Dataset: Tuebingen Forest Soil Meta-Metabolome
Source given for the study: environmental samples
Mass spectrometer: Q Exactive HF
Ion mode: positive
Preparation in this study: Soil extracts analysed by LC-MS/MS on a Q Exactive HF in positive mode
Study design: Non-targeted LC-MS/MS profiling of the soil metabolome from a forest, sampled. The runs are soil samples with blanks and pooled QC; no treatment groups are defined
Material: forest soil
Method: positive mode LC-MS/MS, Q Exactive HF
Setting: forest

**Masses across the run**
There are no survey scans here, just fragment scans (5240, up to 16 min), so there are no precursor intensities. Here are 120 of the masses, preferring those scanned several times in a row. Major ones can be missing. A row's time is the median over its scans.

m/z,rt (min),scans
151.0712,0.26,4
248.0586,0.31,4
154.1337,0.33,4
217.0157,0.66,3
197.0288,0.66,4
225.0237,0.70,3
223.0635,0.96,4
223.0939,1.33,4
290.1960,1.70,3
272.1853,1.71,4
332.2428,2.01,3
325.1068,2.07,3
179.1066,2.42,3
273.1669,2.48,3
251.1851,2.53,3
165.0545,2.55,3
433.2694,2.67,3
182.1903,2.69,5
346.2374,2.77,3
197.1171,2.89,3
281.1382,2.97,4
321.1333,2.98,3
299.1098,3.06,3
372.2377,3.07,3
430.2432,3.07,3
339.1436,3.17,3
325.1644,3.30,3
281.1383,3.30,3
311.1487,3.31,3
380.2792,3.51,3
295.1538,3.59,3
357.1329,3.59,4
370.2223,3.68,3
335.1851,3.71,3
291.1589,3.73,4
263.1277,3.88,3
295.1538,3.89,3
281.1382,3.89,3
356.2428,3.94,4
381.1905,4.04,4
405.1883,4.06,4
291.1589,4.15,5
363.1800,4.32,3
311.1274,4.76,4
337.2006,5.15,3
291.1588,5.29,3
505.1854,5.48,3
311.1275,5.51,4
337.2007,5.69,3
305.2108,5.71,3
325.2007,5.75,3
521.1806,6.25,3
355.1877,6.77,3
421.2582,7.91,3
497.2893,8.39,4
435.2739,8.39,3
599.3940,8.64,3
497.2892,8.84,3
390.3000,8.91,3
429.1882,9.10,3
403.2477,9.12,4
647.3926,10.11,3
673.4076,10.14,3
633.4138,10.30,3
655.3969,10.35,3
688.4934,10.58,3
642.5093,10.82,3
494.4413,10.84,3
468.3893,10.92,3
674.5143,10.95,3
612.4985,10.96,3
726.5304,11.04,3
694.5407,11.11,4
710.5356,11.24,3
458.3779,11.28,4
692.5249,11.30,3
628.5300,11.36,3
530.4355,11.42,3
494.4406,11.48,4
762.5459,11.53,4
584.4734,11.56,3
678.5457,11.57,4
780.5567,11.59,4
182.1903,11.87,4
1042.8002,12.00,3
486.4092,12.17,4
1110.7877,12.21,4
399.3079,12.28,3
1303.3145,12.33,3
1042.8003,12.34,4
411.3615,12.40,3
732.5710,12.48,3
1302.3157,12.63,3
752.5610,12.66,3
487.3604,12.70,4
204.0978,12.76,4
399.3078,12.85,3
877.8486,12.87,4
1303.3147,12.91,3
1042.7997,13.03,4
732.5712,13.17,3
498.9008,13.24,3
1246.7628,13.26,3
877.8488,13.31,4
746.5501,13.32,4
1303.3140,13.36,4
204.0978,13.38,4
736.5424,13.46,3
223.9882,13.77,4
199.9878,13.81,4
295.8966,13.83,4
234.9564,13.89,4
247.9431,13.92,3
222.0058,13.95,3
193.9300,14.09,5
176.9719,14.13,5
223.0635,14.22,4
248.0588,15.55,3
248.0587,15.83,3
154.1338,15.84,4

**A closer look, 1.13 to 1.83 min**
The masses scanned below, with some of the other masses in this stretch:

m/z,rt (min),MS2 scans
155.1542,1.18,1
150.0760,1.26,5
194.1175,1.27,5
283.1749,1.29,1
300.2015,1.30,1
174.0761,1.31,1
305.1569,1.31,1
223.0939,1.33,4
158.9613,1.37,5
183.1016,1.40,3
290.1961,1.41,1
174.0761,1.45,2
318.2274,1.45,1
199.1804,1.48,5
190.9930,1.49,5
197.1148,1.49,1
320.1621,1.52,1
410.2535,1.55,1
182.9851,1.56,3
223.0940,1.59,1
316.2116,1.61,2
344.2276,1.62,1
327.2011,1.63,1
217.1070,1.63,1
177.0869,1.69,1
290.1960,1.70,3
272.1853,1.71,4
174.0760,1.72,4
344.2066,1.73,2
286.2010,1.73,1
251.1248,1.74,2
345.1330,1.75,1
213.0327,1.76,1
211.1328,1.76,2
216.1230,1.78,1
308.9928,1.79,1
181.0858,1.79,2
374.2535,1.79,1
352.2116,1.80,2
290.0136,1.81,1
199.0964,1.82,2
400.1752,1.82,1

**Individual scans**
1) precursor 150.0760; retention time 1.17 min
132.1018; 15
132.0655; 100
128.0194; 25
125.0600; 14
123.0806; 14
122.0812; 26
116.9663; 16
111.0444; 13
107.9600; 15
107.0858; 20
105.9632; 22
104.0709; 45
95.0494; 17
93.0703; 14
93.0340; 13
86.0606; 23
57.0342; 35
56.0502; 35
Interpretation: Likely formula C5H11NO4 ([M+H]+, ion C5H12NO4+).

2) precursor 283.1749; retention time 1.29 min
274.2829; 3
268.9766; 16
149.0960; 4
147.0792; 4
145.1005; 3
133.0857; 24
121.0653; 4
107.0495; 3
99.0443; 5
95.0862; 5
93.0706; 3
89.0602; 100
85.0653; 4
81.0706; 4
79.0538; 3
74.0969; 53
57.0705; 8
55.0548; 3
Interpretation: Best structure, with high confidence: Hexaethylene glycol, OCCOCCOCCOCCOCCOCCO (C12H26O7, [M+H]+). Likely class: Organooxygen compounds.
Candidates for C12H26O7 [M+H]+, with the chance of each: Hexaethylene glycol, OCCOCCOCCOCCOCCOCCO 93%; other 7%
Annotated peaks: 57.0705 C4H9+; 81.0706 C6H9+; 85.0653 C5H9O+; 89.0602 C4H9O2+ (C8H18O5 lost); 95.0862 C7H11+; 99.0443 C5H7O2+

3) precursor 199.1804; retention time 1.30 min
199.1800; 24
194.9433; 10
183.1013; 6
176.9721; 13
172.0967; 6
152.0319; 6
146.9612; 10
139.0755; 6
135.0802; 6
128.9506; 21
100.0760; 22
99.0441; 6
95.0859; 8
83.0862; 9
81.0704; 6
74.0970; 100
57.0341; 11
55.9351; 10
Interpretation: Likely formula C11H22N2O ([M+H]+, ion C11H23N2O+). Likely class: Organic carbonic acids and derivatives.
Candidates for C11H22N2O [M+H]+, with the chance of each: 3-cyclohexyl-1,1-diethylurea, CCN(CC)C(=O)NC1CCCCC1 45%; other 55%
Annotated peaks: 57.0341 C3H5O+ (C8H18N2 lost); 74.0970 C4H12N+ (C7H11NO lost); 81.0704 C6H9+ (C5H14N2O lost); 83.0862 C6H11+ (C5H12N2O lost); 95.0859 C7H11+ (C4H12N2O lost); 100.0760 C5H10NO+ (C6H13N lost); 199.1800 precursor

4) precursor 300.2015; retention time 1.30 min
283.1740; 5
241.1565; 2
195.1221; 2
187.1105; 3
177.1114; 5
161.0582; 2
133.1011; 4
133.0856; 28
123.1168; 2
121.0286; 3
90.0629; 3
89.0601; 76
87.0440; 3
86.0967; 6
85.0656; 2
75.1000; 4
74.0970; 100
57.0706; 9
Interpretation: Elutes with scan 2, and the two masses fit one molecule, C12H26O7, as [M+H]+ there and [M+NH4]+ here. The ion is then C12H30NO7+.
Annotated peaks: 57.0706 C4H9+; 89.0601 C4H9O2+

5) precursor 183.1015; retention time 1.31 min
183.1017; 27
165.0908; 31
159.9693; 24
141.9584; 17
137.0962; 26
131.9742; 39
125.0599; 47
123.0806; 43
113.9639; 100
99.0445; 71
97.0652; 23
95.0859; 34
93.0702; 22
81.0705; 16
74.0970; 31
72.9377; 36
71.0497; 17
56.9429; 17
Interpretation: Likely formula C10H14O3 ([M+H]+, ion C10H15O3+).
Annotated peaks: 71.0497 C4H7O+ (C6H8O2 lost); 81.0705 C6H9+ (C4H6O3 lost); 93.0702 C7H9+ (C3H6O3 lost); 95.0859 C7H11+ (C3H4O3 lost); 97.0652 C6H9O+ (C4H6O2 lost); 99.0445 C5H7O2+ (C5H8O lost); 123.0806 C8H11O+ (C2H4O2 lost); 125.0599 C7H9O2+ (C3H6O lost); 137.0962 C9H13O+ (CH2O2 lost); 165.0908 C10H13O2+ (H2O lost); 183.1017 precursor

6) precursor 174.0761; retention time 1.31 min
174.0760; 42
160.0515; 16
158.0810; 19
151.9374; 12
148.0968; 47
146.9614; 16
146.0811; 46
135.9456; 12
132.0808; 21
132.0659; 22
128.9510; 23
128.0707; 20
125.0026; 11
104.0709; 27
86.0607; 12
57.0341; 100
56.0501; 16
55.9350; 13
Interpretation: The ion is C7H12NO4+.
Annotated peaks: 56.0501 C3H6N+ (C4H6O4 lost); 57.0341 C3H5O+ (C4H7NO3 lost); 86.0607 C4H8NO+ (C3H4O3 lost); 104.0709 C4H10NO2+ (C3H2O2 lost); 128.0707 C6H10NO2+ (CH2O2 lost); 132.0659 C5H10NO3+ (C2H2O lost); 146.0811 C6H12NO3+ (CO lost); 174.0760 precursor

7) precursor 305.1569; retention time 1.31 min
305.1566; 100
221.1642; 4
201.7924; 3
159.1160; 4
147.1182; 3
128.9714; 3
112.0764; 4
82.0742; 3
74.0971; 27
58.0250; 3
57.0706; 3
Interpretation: Elutes with scan 2, and together they fit one molecule, C12H26O7, as [M+H]+ there and [M+Na]+ here. The ion is then C12H26NaO7+.

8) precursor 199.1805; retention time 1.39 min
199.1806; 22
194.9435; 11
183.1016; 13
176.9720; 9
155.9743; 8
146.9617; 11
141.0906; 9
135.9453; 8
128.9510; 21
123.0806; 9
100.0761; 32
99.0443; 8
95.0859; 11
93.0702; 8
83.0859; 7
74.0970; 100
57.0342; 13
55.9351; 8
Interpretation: Likely formula C11H22N2O ([M+H]+, ion C11H23N2O+).
Candidates for C11H22N2O [M+H]+, with the chance of each: 3-cyclohexyl-1,1-diethylurea, CCN(CC)C(=O)NC1CCCCC1 45%; other 55%
Annotated peaks: 57.0342 C3H5O+ (C8H18N2 lost); 74.0970 C4H12N+ (C7H11NO lost); 83.0859 C6H11+ (C5H12N2O lost); 93.0702 C7H9+; 95.0859 C7H11+ (C4H12N2O lost); 100.0761 C5H10NO+ (C6H13N lost); 199.1806 precursor

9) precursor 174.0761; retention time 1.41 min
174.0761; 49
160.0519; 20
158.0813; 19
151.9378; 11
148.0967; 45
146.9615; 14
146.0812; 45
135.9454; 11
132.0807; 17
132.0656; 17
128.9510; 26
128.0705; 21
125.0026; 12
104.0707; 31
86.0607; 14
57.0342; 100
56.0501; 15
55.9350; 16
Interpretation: The ion is C7H12NO4+.
Annotated peaks: 56.0501 C3H6N+ (C4H6O4 lost); 57.0342 C3H5O+ (C4H7NO3 lost); 86.0607 C4H8NO+ (C3H4O3 lost); 104.0707 C4H10NO2+ (C3H2O2 lost); 128.0705 C6H10NO2+ (CH2O2 lost); 132.0656 C5H10NO3+ (C2H2O lost); 146.0812 C6H12NO3+ (CO lost); 174.0761 precursor

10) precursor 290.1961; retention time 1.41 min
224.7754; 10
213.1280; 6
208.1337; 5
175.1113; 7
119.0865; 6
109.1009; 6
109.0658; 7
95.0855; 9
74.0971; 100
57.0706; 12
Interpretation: The ion is C14H28NO5+.
Annotated peaks: 57.0706 C4H9+; 74.0971 C4H12N+; 95.0855 C7H11+ (C7H17NO5 lost); 109.0658 C7H9O+; 109.1009 C8H13+ (C6H15NO5 lost); 119.0865 C9H11+; 175.1113 C12H15O+; 208.1337 C12H18NO2+

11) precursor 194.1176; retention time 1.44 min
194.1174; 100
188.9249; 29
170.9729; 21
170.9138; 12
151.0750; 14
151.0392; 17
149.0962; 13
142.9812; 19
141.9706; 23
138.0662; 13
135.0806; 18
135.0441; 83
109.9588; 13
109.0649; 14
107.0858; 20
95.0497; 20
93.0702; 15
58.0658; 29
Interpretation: Likely formula C11H15NO2 ([M+H]+, ion C11H16NO2+).
Annotated peaks: 58.0658 C3H8N+ (C8H8O2 lost); 93.0702 C7H9+ (C4H7NO2 lost); 95.0497 C6H7O+ (C5H9NO lost); 107.0858 C8H11+ (C3H5NO2 lost); 109.0649 C7H9O+ (C4H7NO lost); 135.0441 C8H7O2+ (C3H9N lost); 135.0806 C9H11O+ (C2H5NO lost); 151.0750 C9H11O2+ (C2H5N lost); 194.1174 precursor

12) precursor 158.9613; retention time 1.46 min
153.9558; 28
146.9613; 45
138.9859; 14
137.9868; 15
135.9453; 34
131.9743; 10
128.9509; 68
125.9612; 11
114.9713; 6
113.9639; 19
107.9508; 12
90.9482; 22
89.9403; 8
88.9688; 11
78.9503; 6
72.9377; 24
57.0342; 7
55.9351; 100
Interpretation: Reads as salt cluster ion.

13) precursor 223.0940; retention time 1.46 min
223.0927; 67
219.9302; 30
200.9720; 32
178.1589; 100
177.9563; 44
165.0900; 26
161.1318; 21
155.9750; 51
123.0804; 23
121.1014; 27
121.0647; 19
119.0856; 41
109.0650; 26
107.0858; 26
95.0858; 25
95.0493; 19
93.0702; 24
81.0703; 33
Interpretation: Low-mass fragments fit 123.0804 C8H11O+, 109.0650 C7H9O+, 107.0858 C8H11+, 95.0858 C7H11+, 95.0493 C6H7O+, 93.0702 C7H9+, 81.0703 C6H9+.

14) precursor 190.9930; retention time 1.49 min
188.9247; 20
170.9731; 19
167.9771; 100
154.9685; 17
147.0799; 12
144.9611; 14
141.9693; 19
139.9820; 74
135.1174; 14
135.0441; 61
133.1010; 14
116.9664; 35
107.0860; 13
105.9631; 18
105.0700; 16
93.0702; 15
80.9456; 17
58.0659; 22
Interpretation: Reads as inorganic or metal-containing ion.

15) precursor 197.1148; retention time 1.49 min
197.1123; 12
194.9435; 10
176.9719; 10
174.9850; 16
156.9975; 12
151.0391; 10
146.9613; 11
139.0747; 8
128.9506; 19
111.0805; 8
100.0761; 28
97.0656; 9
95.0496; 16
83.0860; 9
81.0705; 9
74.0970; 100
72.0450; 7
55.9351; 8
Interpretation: Low-mass fragments fit 83.0860 C6H11+, 74.0970 C4H12N+.

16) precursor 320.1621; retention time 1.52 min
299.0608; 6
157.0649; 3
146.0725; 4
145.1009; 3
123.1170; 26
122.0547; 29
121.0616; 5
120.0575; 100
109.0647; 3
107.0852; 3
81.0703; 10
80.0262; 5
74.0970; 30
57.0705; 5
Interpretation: Low-mass fragments fit 123.1170 C9H15+, 81.0703 C6H9+.

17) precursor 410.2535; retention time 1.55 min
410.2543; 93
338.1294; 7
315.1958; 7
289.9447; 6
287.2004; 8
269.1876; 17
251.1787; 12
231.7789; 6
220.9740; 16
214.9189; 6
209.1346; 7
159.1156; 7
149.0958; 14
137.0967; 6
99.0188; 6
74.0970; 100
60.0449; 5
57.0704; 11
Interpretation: Low-mass fragments fit 137.0967 C9H13O+, 99.0188 C3H3N2O2+, 60.0449 C2H6NO+.

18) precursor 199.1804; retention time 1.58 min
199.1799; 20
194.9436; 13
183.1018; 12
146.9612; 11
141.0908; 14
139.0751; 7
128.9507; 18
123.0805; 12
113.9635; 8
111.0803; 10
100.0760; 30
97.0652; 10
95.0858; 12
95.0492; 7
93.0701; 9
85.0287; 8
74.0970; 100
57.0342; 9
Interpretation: Likely formula C11H22N2O ([M+H]+, ion C11H23N2O+). Likely class: Organic carbonic acids and derivatives. A better scan would help confirm this.
Candidates for C11H22N2O [M+H]+, with the chance of each: 3-cyclohexyl-1,1-diethylurea, CCN(CC)C(=O)NC1CCCCC1 41%; other 59%
Annotated peaks: 57.0342 C3H5O+ (C8H18N2 lost); 74.0970 C4H12N+ (C7H11NO lost); 93.0701 C7H9+; 95.0492 C6H7O+; 95.0858 C7H11+ (C4H12N2O lost); 97.0652 C6H9O+ (C5H14N2 lost); 100.0760 C5H10NO+ (C6H13N lost); 111.0803 C7H11O+ (C4H12N2 lost); 199.1799 precursor

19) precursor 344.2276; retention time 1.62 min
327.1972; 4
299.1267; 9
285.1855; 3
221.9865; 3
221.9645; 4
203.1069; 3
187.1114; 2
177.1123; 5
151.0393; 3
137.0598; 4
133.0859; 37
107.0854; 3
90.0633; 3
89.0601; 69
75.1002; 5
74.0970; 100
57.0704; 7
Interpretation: The ion is C14H34NO8+. Likely class: Organooxygen compounds.
Annotated peaks: 57.0704 C4H9+; 89.0601 C4H9O2+; 137.0598 C8H9O2+; 177.1123 C8H17O4+

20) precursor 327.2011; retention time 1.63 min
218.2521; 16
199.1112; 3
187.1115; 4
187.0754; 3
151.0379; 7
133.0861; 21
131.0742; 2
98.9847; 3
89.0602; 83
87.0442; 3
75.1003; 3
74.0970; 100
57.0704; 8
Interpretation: The ion is C14H31O8+. Much of the strong signal is not assigned to this ion.

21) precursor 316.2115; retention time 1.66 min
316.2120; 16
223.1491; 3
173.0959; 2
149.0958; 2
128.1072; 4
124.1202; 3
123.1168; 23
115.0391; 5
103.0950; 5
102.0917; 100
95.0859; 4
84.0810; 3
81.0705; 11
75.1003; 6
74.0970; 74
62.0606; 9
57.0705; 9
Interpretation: [M+H]+ of C16H29NO5; a weak lead is COC(=O)CCC(=O)OCCN1C(C)(C)CC(O)CC1(C)C or something close to it.
Candidates for C16H29NO5 [M+H]+, with the chance of each: COC(=O)CCC(=O)OCCN1C(C)(C)CC(O)CC1(C)C 34%; C=C(CC(=O)OC)OOCCN1C(C)(C)CC(O)CC1(C)C 17%; COC(=O)CCC(=O)OCCN1C(C)(C)CCC(O)C1(C)C 3%; other 46%
Annotated peaks: 57.0705 C4H9+; 62.0606 C2H8NO+; 74.0970 C4H12N+; 81.0705 C6H9+; 102.0917 C5H12NO+; 115.0391 C5H7O3+; 123.1168 C9H15+ (C7H15NO5 lost); 316.2120 precursor

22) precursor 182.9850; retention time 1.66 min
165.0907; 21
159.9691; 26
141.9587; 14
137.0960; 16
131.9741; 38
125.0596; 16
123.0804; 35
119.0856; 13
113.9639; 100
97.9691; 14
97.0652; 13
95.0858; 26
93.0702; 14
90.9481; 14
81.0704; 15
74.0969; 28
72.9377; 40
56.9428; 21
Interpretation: Reads as inorganic or metal-containing ion. A better scan would help confirm this.

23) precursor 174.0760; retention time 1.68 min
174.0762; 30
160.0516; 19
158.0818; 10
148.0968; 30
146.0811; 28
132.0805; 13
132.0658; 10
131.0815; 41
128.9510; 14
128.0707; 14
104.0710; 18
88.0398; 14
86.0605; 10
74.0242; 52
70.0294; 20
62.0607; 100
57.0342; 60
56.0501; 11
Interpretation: The ion is C7H12NO4+.
Annotated peaks: 56.0501 C3H6N+ (C4H6O4 lost); 57.0342 C3H5O+ (C4H7NO3 lost); 62.0607 C2H8NO+ (C5H4O3 lost); 70.0294 C3H4NO+ (C4H8O3 lost); 74.0242 C2H4NO2+ (C5H8O2 lost); 86.0605 C4H8NO+ (C3H4O3 lost); 88.0398 C3H6NO2+ (C4H6O2 lost); 104.0710 C4H10NO2+ (C3H2O2 lost); 128.0707 C6H10NO2+ (CH2O2 lost); 132.0658 C5H10NO3+ (C2H2O lost); 146.0811 C6H12NO3+ (CO lost); 174.0762 precursor

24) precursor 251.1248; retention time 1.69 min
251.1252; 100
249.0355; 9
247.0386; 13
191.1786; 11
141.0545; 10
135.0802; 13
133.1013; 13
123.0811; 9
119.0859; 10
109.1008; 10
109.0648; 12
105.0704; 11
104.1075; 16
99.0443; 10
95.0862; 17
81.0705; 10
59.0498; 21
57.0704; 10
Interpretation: Best ion formula, uncertain: C12H20NaO4+. This ion alone may not settle the call.
Annotated peaks: 57.0704 C4H9+ (C8H11NaO4 lost); 59.0498 C3H7O+ (C9H13NaO3 lost); 81.0705 C6H9+ (C6H11NaO4 lost); 95.0862 C7H11+ (C5H9NaO4 lost); 99.0443 C5H7O2+ (C7H13NaO2 lost); 105.0704 C8H9+; 109.0648 C7H9O+ (C5H11NaO3 lost); 109.1008 C8H13+ (C4H7NaO4 lost); 119.0859 C9H11+; 123.0811 C8H11O+ (C4H9NaO3 lost); 135.0802 C9H11O+; 141.0545 C7H9O3+ (C5H11NaO lost); 251.1252 precursor

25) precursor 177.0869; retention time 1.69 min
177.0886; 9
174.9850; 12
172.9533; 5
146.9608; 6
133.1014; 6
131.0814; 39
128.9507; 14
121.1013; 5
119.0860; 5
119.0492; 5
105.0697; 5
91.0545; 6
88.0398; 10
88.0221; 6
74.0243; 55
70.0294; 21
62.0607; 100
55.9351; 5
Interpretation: Likely formula C6H12N2O4 ([M+H]+, ion C6H13N2O4+). Likely class: Carboxylic acids and derivatives.
Annotated peaks: 62.0607 C2H8NO+ (C4H5NO3 lost); 70.0294 C3H4NO+ (C3H9NO3 lost); 74.0243 C2H4NO2+ (C4H9NO2 lost); 88.0398 C3H6NO2+ (C3H7NO2 lost); 177.0886 precursor

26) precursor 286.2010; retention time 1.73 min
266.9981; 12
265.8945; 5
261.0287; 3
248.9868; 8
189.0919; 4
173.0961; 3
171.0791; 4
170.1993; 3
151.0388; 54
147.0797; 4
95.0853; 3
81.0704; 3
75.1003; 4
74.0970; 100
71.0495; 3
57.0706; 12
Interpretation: Best ion formula, uncertain: C15H28NO4+.
Annotated peaks: 57.0706 C4H9+; 74.0970 C4H12N+; 151.0388 C8H7O3+

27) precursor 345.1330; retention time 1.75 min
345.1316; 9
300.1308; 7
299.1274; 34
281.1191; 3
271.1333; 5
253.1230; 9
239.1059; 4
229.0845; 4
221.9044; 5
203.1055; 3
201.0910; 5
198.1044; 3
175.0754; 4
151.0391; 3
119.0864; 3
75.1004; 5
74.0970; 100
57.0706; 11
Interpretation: Likely formula C19H20O6 ([M+H]+, ion C19H21O6+). Much of the strong signal is not assigned to this ion.

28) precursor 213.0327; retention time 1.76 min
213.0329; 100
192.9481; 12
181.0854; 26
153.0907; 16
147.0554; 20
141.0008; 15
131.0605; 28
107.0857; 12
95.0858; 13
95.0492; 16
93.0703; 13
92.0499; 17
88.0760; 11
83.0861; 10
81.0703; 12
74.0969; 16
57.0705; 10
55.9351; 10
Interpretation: Best ion formula, uncertain: C8H9N2O3S+.

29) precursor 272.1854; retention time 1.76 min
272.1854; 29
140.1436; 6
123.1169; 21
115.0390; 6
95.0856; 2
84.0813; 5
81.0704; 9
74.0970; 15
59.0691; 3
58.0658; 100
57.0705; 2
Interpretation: Likely formula C14H25NO4 ([M+H]+, ion C14H26NO4+). Likely class: Fatty Acyls.
Candidates for C14H25NO4 [M+H]+, with the chance of each: COC(=O)CCC(=O)OC1CC(C)(C)NC(C)(C)C1 25%; CC1(C)CC(OC(=O)CCCC(=O)O)CC(C)(C)N1 23%; CC(CC(=O)OC1CC(C)(C)NC(C)(C)C1)C(=O)O 4%; other 48%
Annotated peaks: 58.0658 C3H8N+; 74.0970 C4H12N+ (C10H14O4 lost); 81.0704 C6H9+ (C8H17NO4 lost); 84.0813 C5H10N+ (C9H16O4 lost); 115.0390 C5H7O3+ (C9H19NO lost); 123.1169 C9H15+ (C5H11NO4 lost); 140.1436 C9H18N+ (C5H8O4 lost); 272.1854 precursor

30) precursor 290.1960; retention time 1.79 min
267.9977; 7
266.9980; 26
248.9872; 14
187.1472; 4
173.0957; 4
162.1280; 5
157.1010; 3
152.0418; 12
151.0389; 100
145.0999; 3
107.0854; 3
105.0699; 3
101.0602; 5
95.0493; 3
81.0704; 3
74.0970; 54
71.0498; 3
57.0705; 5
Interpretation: The ion is C14H28NO5+.
Annotated peaks: 57.0705 C4H9+; 101.0602 C5H9O2+ (C9H19NO3 lost); 151.0389 C8H7O3+; 162.1280 C11H16N+

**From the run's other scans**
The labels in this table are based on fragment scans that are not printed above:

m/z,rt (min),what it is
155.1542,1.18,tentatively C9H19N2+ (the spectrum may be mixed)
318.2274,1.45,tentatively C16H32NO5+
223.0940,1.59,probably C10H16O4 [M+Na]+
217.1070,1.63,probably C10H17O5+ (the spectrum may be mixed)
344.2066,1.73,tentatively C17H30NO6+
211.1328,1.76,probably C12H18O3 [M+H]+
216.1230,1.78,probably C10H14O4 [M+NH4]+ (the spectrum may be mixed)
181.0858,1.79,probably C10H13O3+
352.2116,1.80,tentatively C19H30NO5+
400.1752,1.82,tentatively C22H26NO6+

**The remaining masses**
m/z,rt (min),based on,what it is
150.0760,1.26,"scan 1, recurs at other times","probably C5H11NO4 [M+H]+ (perhaps background, or a peak's tail)"
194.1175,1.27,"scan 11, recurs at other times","probably C11H15NO2 [M+H]+ (perhaps background, or a peak's tail)"
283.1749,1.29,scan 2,"Hexaethylene glycol, C12H26O7 [M+H]+, usually a lab contaminant"
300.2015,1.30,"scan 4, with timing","probably [M+NH4]+ of the molecule that gives 283.1749 (Hexaethylene glycol), usually a lab contaminant"
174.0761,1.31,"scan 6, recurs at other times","C7H12NO4+ (perhaps background, or a peak's tail)"
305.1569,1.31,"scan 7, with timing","probably [M+Na]+ of the molecule that gives 283.1749 (Hexaethylene glycol), usually a lab contaminant"
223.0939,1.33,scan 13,unknown
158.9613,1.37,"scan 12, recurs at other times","probably a salt cluster ion (perhaps background, or a peak's tail)"
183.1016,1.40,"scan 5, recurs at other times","probably C10H14O3 [M+H]+ (perhaps background, or a peak's tail)"
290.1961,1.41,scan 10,C14H28NO5+
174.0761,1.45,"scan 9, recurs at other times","C7H12NO4+ (perhaps background, or a peak's tail)"
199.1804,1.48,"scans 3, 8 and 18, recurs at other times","probably C11H22N2O [M+H]+ (perhaps background, or a peak's tail)"
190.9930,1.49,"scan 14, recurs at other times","probably an inorganic or metal-containing ion (perhaps background, or a peak's tail)"
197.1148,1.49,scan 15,unknown
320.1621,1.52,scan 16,unknown
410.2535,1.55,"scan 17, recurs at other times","unknown (perhaps background, or a peak's tail)"
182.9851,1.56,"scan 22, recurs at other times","probably an inorganic or metal-containing ion (perhaps background, or a peak's tail)"
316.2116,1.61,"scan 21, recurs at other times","tentatively COC(=O)CCC(=O)OCCN1C(C)(C)CC(O)CC1(C)C or an isomer, C16H29NO5 [M+H]+, usually a lab contaminant (perhaps background, or a peak's tail)"
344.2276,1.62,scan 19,C14H34NO8+
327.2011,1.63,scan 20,probably C14H31O8+ (the spectrum may be mixed)
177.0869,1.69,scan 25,probably C6H12N2O4 [M+H]+
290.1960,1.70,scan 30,C14H28NO5+
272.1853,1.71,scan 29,probably C14H25NO4 [M+H]+
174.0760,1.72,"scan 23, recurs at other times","C7H12NO4+ (perhaps background, or a peak's tail)"
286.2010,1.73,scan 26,tentatively C15H28NO4+
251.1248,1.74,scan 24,tentatively C12H20NaO4+
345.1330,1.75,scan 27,probably C19H20O6 [M+H]+ (the spectrum may be mixed)
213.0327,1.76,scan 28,tentatively C8H9N2O3S+
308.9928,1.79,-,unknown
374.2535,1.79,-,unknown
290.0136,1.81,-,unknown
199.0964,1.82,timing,probably [M+H]+ of the molecule that gives 216.1230 (C10H14O4)

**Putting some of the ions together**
- At 1.29 min, 3 masses probably come from one molecule, Hexaethylene glycol (C12H26O7), usually a lab contaminant: 283.1749 [M+H]+, 305.1569 [M+Na]+ and 300.2015 [M+NH4]+.
- At 1.78 min, 2 masses probably come from one molecule, C10H14O4: 216.1230 [M+NH4]+ and 199.0964 [M+H]+.